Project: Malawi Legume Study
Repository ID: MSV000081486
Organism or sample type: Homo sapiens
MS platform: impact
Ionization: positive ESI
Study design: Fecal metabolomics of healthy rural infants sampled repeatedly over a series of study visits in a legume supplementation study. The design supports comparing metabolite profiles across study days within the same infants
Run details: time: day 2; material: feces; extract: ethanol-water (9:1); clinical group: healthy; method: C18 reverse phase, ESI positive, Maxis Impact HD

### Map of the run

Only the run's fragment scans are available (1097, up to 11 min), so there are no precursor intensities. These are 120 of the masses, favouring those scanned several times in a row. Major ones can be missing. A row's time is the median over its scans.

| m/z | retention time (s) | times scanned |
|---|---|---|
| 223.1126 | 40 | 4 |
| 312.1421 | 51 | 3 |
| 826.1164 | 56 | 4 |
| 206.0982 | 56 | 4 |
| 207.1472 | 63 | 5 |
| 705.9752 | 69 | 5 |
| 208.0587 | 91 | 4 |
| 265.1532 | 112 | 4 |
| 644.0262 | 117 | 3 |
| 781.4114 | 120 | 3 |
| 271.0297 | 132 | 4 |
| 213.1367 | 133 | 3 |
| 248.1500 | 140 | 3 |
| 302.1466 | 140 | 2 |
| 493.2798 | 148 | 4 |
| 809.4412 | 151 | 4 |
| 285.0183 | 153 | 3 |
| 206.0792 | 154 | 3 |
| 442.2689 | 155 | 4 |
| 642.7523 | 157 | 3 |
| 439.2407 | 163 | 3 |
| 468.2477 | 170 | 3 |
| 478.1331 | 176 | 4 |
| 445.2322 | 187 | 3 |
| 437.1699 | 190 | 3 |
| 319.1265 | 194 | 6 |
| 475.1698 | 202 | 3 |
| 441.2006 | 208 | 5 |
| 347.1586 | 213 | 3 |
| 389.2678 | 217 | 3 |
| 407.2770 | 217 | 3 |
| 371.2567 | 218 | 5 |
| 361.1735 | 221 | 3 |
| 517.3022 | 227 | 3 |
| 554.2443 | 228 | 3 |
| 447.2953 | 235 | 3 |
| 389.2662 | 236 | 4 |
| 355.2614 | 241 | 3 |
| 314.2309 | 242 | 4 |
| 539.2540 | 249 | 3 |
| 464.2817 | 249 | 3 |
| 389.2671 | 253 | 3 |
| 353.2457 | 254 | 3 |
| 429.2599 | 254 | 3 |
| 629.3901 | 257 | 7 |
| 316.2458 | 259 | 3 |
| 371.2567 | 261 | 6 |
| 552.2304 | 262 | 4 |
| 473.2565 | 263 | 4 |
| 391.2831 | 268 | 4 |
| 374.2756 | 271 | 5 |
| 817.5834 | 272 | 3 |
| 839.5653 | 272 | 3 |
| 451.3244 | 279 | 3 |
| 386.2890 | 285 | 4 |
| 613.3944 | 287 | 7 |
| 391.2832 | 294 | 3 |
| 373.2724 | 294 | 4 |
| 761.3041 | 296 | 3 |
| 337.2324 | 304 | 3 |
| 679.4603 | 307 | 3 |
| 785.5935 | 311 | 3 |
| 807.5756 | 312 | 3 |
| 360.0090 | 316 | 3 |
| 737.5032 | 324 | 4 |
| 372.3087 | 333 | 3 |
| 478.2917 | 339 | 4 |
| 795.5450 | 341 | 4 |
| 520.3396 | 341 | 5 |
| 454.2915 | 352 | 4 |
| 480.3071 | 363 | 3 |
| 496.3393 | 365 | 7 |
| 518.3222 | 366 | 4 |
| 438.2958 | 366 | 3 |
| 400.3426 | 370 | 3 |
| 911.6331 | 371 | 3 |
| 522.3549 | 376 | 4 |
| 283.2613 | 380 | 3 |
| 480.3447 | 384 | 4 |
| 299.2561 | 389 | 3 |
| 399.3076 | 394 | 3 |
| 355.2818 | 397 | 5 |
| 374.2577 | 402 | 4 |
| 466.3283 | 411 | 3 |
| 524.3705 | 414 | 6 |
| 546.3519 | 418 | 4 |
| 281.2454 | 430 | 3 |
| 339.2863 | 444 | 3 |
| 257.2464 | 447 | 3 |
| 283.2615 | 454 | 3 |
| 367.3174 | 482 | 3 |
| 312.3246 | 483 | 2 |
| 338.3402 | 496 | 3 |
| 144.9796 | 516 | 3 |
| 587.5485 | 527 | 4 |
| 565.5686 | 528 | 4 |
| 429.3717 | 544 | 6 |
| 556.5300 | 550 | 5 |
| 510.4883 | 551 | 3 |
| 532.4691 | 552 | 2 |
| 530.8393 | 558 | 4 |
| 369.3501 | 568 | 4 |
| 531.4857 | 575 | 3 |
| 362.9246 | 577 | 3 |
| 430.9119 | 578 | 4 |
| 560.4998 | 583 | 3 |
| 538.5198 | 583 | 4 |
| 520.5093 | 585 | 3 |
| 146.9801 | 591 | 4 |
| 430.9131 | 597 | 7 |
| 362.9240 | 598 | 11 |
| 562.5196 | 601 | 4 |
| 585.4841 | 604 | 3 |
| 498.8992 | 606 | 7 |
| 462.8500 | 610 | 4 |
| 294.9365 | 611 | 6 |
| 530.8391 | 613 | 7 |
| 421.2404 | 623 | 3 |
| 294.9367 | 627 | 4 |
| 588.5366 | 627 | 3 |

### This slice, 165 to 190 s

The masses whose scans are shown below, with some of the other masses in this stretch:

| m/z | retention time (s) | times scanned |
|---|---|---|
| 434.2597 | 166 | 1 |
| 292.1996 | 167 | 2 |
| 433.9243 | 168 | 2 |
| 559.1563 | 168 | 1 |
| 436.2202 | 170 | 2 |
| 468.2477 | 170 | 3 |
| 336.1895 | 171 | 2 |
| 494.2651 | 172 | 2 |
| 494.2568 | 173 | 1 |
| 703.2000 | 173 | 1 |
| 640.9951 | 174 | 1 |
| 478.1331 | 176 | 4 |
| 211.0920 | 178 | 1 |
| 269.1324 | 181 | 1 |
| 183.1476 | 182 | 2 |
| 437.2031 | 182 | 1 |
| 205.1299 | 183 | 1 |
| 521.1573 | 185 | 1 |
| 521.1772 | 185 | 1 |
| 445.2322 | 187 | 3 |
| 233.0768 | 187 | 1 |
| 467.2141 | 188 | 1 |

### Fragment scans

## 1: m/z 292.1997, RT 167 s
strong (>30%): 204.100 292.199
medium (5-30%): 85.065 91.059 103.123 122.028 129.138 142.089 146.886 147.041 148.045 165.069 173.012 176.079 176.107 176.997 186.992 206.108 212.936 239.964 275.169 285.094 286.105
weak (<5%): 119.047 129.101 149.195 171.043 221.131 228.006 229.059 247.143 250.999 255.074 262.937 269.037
Small ions: 129.138 C7H17N2+, 103.123 C5H15N2+.

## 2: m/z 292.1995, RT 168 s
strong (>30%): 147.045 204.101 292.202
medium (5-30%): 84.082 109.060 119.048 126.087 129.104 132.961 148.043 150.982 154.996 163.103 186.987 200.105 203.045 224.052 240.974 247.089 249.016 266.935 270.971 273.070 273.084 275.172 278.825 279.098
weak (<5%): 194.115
Ion formula probably C16H26N3O2+. This scan alone may not settle the call.

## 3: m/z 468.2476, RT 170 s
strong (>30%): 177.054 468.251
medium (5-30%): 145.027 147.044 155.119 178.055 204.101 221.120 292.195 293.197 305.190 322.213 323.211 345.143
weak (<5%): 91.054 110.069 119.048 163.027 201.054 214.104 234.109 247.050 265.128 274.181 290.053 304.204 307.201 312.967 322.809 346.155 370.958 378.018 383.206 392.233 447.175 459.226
[M+H]+ of C26H33N3O5; a weak lead is COc1cc(C=CC(=O)NCCCCNCCCNC(=O)C=Cc2ccc(O)cc2)ccc1O or something close to it. Confidence 0.50.
Ranked candidates for C26H33N3O5 [M+H]+: COc1cc(C=CC(=O)NCCCCNCCCNC(=O)C=Cc2ccc(O)cc2)ccc1O 16%; COc1cc(C=CC(=O)NCCCCN(CCCN)C(=O)C=Cc2ccc(O)cc2)ccc1O 3%; COc1cc(C=CC(=O)NCCCN(CCCCN)C(=O)C=Cc2ccc(O)cc2)ccc1O 3%; COc1cc(C=CC(=O)NCCCNCCCCNC(=O)C=Cc2ccc(O)cc2)ccc1O 3%; other 75%
Peak assignments: 468.251 C26H34N3O5+ precursor; 392.233 C24H30N3O2+; 345.143 C18H21N2O5+; 323.211 C21H27N2O+; 322.213 C17H28N3O3+; 307.201 C17H27N2O3+; 305.190 C22H25O+; 274.181 C17H24NO2+; 234.109 C8H16N3O5+; 204.101 C12H14NO2+; 201.054 C12H9O3+; 177.054 C10H9O3+; 147.044 C9H7O2+; 91.054 C7H7+

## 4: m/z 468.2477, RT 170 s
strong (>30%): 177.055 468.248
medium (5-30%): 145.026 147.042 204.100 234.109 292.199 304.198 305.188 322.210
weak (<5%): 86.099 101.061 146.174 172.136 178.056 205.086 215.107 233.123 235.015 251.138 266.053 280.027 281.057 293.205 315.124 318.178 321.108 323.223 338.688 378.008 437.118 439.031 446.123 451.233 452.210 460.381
[M+H]+ of C26H33N3O5; a weak lead is COc1cc(C=CC(=O)NCCCCNCCCNC(=O)C=Cc2ccc(O)cc2)ccc1O or something close to it. Confidence 0.50.
Ranked candidates for C26H33N3O5 [M+H]+: COc1cc(C=CC(=O)NCCCNCCCCNC(=O)C=Cc2ccc(O)cc2)ccc1O 20%; COc1cc(C=CC(=O)NCCCCNCCCNC(=O)C=Cc2ccc(O)cc2)ccc1O 20%; COc1cc(C=CC(=O)N(CCCN)CCCCNC(=O)C=Cc2ccc(O)cc2)ccc1O 5%; COc1cc(C=CC(=O)NCCCCN(CCCN)C(=O)C=Cc2ccc(O)cc2)ccc1O 5%; other 50%
Peak assignments: 468.248 C26H34N3O5+ precursor; 315.124 C18H19O5+; 281.057 C15H9N2O4+; 251.138 C13H19N2O3+; 234.109 C8H16N3O5+; 215.107 C14H15O2+; 205.086 C12H13O3+; 177.055 C10H9O3+

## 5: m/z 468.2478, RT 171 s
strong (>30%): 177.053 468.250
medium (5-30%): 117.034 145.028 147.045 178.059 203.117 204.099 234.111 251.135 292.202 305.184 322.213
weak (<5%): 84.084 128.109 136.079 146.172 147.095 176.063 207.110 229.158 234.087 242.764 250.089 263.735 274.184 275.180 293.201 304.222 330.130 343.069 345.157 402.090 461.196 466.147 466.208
[M+H]+ of C26H33N3O5; a weak lead is COc1cc(C=CC(=O)NCCCCNCCCNC(=O)C=Cc2ccc(O)cc2)ccc1O or something close to it. Confidence 0.50.
Ranked candidates for C26H33N3O5 [M+H]+: COc1cc(C=CC(=O)NCCCCNCCCNC(=O)C=Cc2ccc(O)cc2)ccc1O 21%; COc1cc(C=CC(=O)NCCCNCCCCNC(=O)C=Cc2ccc(O)cc2)ccc1O 9%; COc1cc(C=CC(=O)N(CCCCN)CCCNC(=O)C=Cc2ccc(O)cc2)ccc1O 7%; COc1cc(C=CC(=O)N(CCCN)CCCCNC(=O)C=Cc2ccc(O)cc2)ccc1O 7%; other 56%
Peak assignments: 468.250 C26H34N3O5+ precursor; 322.213 C17H28N3O3+; 305.184 C17H25N2O3+; 293.201 C20H25N2+; 292.202 C16H26N3O2+; 275.180 C21H23+; 234.111 C13H16NO3+; 234.087 C11H12N3O3+; 229.158 C16H21O+; 204.099 C7H14N3O4+; 203.117 C12H15N2O+; 147.045 C9H7O2+; 145.028 C9H5O2+; 117.034 C8H5O+

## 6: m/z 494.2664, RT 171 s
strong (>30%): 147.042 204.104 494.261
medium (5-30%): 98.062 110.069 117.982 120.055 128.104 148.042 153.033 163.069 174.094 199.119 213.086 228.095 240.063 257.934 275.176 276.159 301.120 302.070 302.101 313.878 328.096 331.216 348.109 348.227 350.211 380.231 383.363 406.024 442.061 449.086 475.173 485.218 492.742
Ion formula probably C28H36N3O5+. This scan alone may not settle the call. Confidence 0.84.
Peak assignments: 494.261 C28H36N3O5+ precursor; 350.211 C23H28NO2+; 348.227 C19H30N3O3+; 331.216 C23H27N2+; 328.096 C16H14N3O5+; 302.101 C16H16NO5+; 301.120 C16H17N2O4+; 276.159 C16H22NO3+; 275.176 C16H23N2O2+; 240.063 C9H10N3O5+; 213.086 C9H13N2O4+; 204.104 C12H14NO2+; 120.055 C6H6N3+

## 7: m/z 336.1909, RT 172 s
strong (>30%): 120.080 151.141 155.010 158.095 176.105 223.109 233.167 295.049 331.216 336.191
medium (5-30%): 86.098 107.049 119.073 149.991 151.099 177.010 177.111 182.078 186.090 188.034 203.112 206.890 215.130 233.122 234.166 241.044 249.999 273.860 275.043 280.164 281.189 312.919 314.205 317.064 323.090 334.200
Ion formula probably C17H26N3O4+. This scan alone may not settle the call.

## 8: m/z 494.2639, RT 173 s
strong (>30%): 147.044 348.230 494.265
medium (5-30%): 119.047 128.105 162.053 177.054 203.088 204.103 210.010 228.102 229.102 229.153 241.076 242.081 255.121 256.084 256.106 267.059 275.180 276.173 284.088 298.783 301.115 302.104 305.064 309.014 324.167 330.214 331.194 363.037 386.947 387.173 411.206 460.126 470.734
Ion formula probably C28H36N3O5+. This scan alone may not settle the call. Confidence 0.77.
Peak assignments: 494.265 C28H36N3O5+ precursor; 411.206 C27H27N2O2+; 302.104 C16H16NO5+; 275.180 C21H23+; 242.081 C14H12NO3+; 241.076 C17H9N2+; 229.153 C11H21N2O3+; 229.102 C18H13+; 228.102 C14H14NO2+; 204.103 C12H14NO2+; 177.054 C10H9O3+; 147.044 C9H7O2+

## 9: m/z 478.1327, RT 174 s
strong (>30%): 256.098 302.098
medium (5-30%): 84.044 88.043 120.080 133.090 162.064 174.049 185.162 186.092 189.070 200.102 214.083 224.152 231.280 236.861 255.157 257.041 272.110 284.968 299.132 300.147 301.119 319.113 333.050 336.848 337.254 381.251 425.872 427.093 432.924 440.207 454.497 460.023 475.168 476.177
Ion formula probably C22H24NO11+. This scan alone may not settle the call.

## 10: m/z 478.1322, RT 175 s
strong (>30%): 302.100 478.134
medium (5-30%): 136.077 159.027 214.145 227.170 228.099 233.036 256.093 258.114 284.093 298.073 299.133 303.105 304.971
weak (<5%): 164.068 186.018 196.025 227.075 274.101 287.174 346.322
Ion formula probably C22H24NO11+. This scan alone may not settle the call. Confidence 0.72.
Peak assignments: 478.134 C22H24NO11+ precursor; 298.073 C16H12NO5+; 284.093 C16H14NO4+; 258.114 C15H16NO3+; 227.075 C7H15O8+; 196.025 C8H6NO5+

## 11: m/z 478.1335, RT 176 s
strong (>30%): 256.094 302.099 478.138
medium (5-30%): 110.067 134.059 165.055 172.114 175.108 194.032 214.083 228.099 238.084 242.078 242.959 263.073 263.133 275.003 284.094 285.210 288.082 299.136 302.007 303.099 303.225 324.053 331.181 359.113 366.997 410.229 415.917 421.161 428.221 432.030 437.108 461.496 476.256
Ion formula probably C22H24NO11+. This scan alone may not settle the call. Confidence 0.73.
Peak assignments: 478.138 C22H24NO11+ precursor; 437.108 C20H21O11+; 359.113 C19H19O7+; 303.099 C20H15O3+; 284.094 C16H14NO4+; 275.003 C9H7O10+; 165.055 C9H9O3+

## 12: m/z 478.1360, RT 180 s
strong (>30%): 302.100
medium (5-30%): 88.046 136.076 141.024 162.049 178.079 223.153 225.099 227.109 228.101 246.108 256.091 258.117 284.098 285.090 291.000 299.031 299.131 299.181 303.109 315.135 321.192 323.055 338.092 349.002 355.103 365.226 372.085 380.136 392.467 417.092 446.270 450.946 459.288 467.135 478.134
Composition C22H24NO11+; not identified further. This scan alone may not settle the call. Confidence 0.90.
Peak assignments: 478.134 C22H24NO11+ precursor; 380.136 C18H22NO8+; 355.103 C16H19O9+; 303.109 C13H19O8+; 285.090 C20H13O2+; 228.101 C14H14NO2+; 227.109 C15H15O2+; 136.076 C8H10NO+

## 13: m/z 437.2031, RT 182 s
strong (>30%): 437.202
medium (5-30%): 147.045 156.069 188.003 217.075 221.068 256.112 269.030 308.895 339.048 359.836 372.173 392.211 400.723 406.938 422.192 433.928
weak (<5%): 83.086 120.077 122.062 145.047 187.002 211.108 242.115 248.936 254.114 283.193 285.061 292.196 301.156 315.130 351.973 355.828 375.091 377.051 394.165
Ion formula probably C23H30N2NaO5+. This scan alone may not settle the call.

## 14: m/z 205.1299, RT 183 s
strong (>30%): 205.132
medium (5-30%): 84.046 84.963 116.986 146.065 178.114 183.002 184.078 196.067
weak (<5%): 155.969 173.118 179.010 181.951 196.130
Ion formula probably C10H18N2NaO+. This scan alone may not settle the call.

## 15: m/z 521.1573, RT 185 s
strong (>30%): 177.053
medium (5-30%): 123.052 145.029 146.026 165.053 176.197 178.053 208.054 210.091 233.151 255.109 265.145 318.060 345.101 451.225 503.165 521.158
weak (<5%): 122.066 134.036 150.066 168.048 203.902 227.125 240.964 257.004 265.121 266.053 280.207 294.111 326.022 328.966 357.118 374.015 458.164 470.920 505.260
Likely formula C24H28N2O9S ([M+H]+, ion C24H29N2O9S+). This scan alone may not settle the call. Confidence 0.71.
Peak assignments: 521.158 C24H29N2O9S+ precursor; 345.101 C15H21O7S+; 318.060 C15H12NO7+; 294.111 C18H16NO3+; 280.207 C20H26N+; 265.145 C15H21O4+; 255.109 C9H19O8+; 240.964 C5H5O9S+; 233.151 C10H21N2O4+; 227.125 C7H19N2O6+; 210.091 C14H12NO+; 178.053 C6H12NO3S+; 177.053 C10H9O3+; 168.048 C8H10NOS+; 146.026 C5H8NO2S+; 145.029 C9H5O2+

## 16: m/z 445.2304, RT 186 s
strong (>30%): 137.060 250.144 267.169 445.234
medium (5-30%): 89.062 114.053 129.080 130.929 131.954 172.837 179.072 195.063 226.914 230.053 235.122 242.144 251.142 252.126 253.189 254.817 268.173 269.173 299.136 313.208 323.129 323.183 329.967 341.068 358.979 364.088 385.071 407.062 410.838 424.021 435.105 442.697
Ion formula probably C24H33N2O6+. This scan alone may not settle the call. Confidence 0.85.
Ranked candidates for C24H32N2O6 [M+H]+: JBIR-94, COc1cc(CCC(=O)NCCCCNC(=O)CCc2ccc(O)c(OC)c2)ccc1O 35%; other 65%
Peak assignments: 445.234 C24H33N2O6+ precursor; 267.169 C14H23N2O3+; 251.142 C18H19O+; 250.144 C14H20NO3+; 235.122 C16H15N2+; 137.060 C8H9O2+

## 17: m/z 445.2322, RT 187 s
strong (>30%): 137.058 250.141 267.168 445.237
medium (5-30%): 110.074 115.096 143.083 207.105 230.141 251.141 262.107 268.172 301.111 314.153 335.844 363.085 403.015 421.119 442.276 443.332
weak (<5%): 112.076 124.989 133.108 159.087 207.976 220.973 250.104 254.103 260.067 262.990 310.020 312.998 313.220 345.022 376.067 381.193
Ion formula probably C24H33N2O6+. Confidence 0.56.
Ranked candidates for C24H32N2O6 [M+H]+: JBIR-94, COc1cc(CCC(=O)NCCCCNC(=O)CCc2ccc(O)c(OC)c2)ccc1O 40%; other 60%
Peak assignments: 445.237 C24H33N2O6+ precursor; 314.153 C22H20NO+; 262.107 C14H16NO4+; 254.103 C12H16NO5+; 251.141 C13H19N2O3+; 143.083 C6H11N2O2+; 112.076 C6H10NO+

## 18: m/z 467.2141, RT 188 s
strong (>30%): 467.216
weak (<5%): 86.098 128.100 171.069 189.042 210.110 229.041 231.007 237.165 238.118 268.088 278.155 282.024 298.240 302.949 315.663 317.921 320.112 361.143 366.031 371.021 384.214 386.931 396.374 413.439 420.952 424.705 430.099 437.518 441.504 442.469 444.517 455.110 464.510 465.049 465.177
Ion formula probably C24H32N2NaO6+. This ion alone may not settle the call.

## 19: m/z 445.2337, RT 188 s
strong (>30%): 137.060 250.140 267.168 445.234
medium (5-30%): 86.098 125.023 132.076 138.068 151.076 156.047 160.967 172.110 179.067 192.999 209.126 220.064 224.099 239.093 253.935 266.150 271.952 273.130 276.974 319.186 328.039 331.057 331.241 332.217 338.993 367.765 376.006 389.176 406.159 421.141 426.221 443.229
[M+H]+ of C24H32N2O6; a weak lead is JBIR-94, COc1cc(CCC(=O)NCCCCNC(=O)CCc2ccc(O)c(OC)c2)ccc1O or something close to it. Confidence 0.50.
Ranked candidates for C24H32N2O6 [M+H]+: JBIR-94, COc1cc(CCC(=O)NCCCCNC(=O)CCc2ccc(O)c(OC)c2)ccc1O 40%; other 60%
Peak assignments: 331.241 C20H31N2O2+; 319.186 C14H27N2O6+; 239.093 C12H15O5+; 179.067 C5H11N2O5+; 151.076 C9H11O2+; 137.060 C8H9O2+; 125.023 C6H5O3+; 86.098 C5H12N+

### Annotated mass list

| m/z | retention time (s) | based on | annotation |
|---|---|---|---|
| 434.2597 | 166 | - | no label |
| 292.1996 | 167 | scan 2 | tentatively C16H26N3O2+ |
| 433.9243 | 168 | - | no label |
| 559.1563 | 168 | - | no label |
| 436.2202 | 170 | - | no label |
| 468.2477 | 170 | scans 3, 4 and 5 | tentatively COc1cc(C=CC(=O)NCCCCNCCCNC(=O)C=Cc2ccc(O)cc2)ccc1O or an isomer, C26H33N3O5 [M+H]+ |
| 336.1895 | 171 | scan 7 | tentatively C17H26N3O4+ |
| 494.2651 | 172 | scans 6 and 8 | tentatively C28H36N3O5+ |
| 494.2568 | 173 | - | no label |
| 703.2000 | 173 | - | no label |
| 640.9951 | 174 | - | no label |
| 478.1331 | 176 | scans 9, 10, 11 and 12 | tentatively C22H24NO11+ |
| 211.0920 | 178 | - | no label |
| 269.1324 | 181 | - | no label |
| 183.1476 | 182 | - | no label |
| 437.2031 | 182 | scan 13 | tentatively C23H30N2NaO5+ |
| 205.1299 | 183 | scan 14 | tentatively C10H18N2NaO+ |
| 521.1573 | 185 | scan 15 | probably C24H28N2O9S [M+H]+ |
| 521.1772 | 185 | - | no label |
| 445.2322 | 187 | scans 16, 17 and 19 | tentatively JBIR-94 or an isomer, C24H32N2O6 [M+H]+ |
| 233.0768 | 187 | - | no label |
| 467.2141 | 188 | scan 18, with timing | probably [M+Na]+ of the molecule that gives 445.2322 (tentatively JBIR-94 or an isomer) |

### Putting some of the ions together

- At 187 s, 2 masses probably come from one molecule, tentatively JBIR-94 or an isomer (C24H32N2O6): 445.2322 [M+H]+ and 467.2141 [M+Na]+.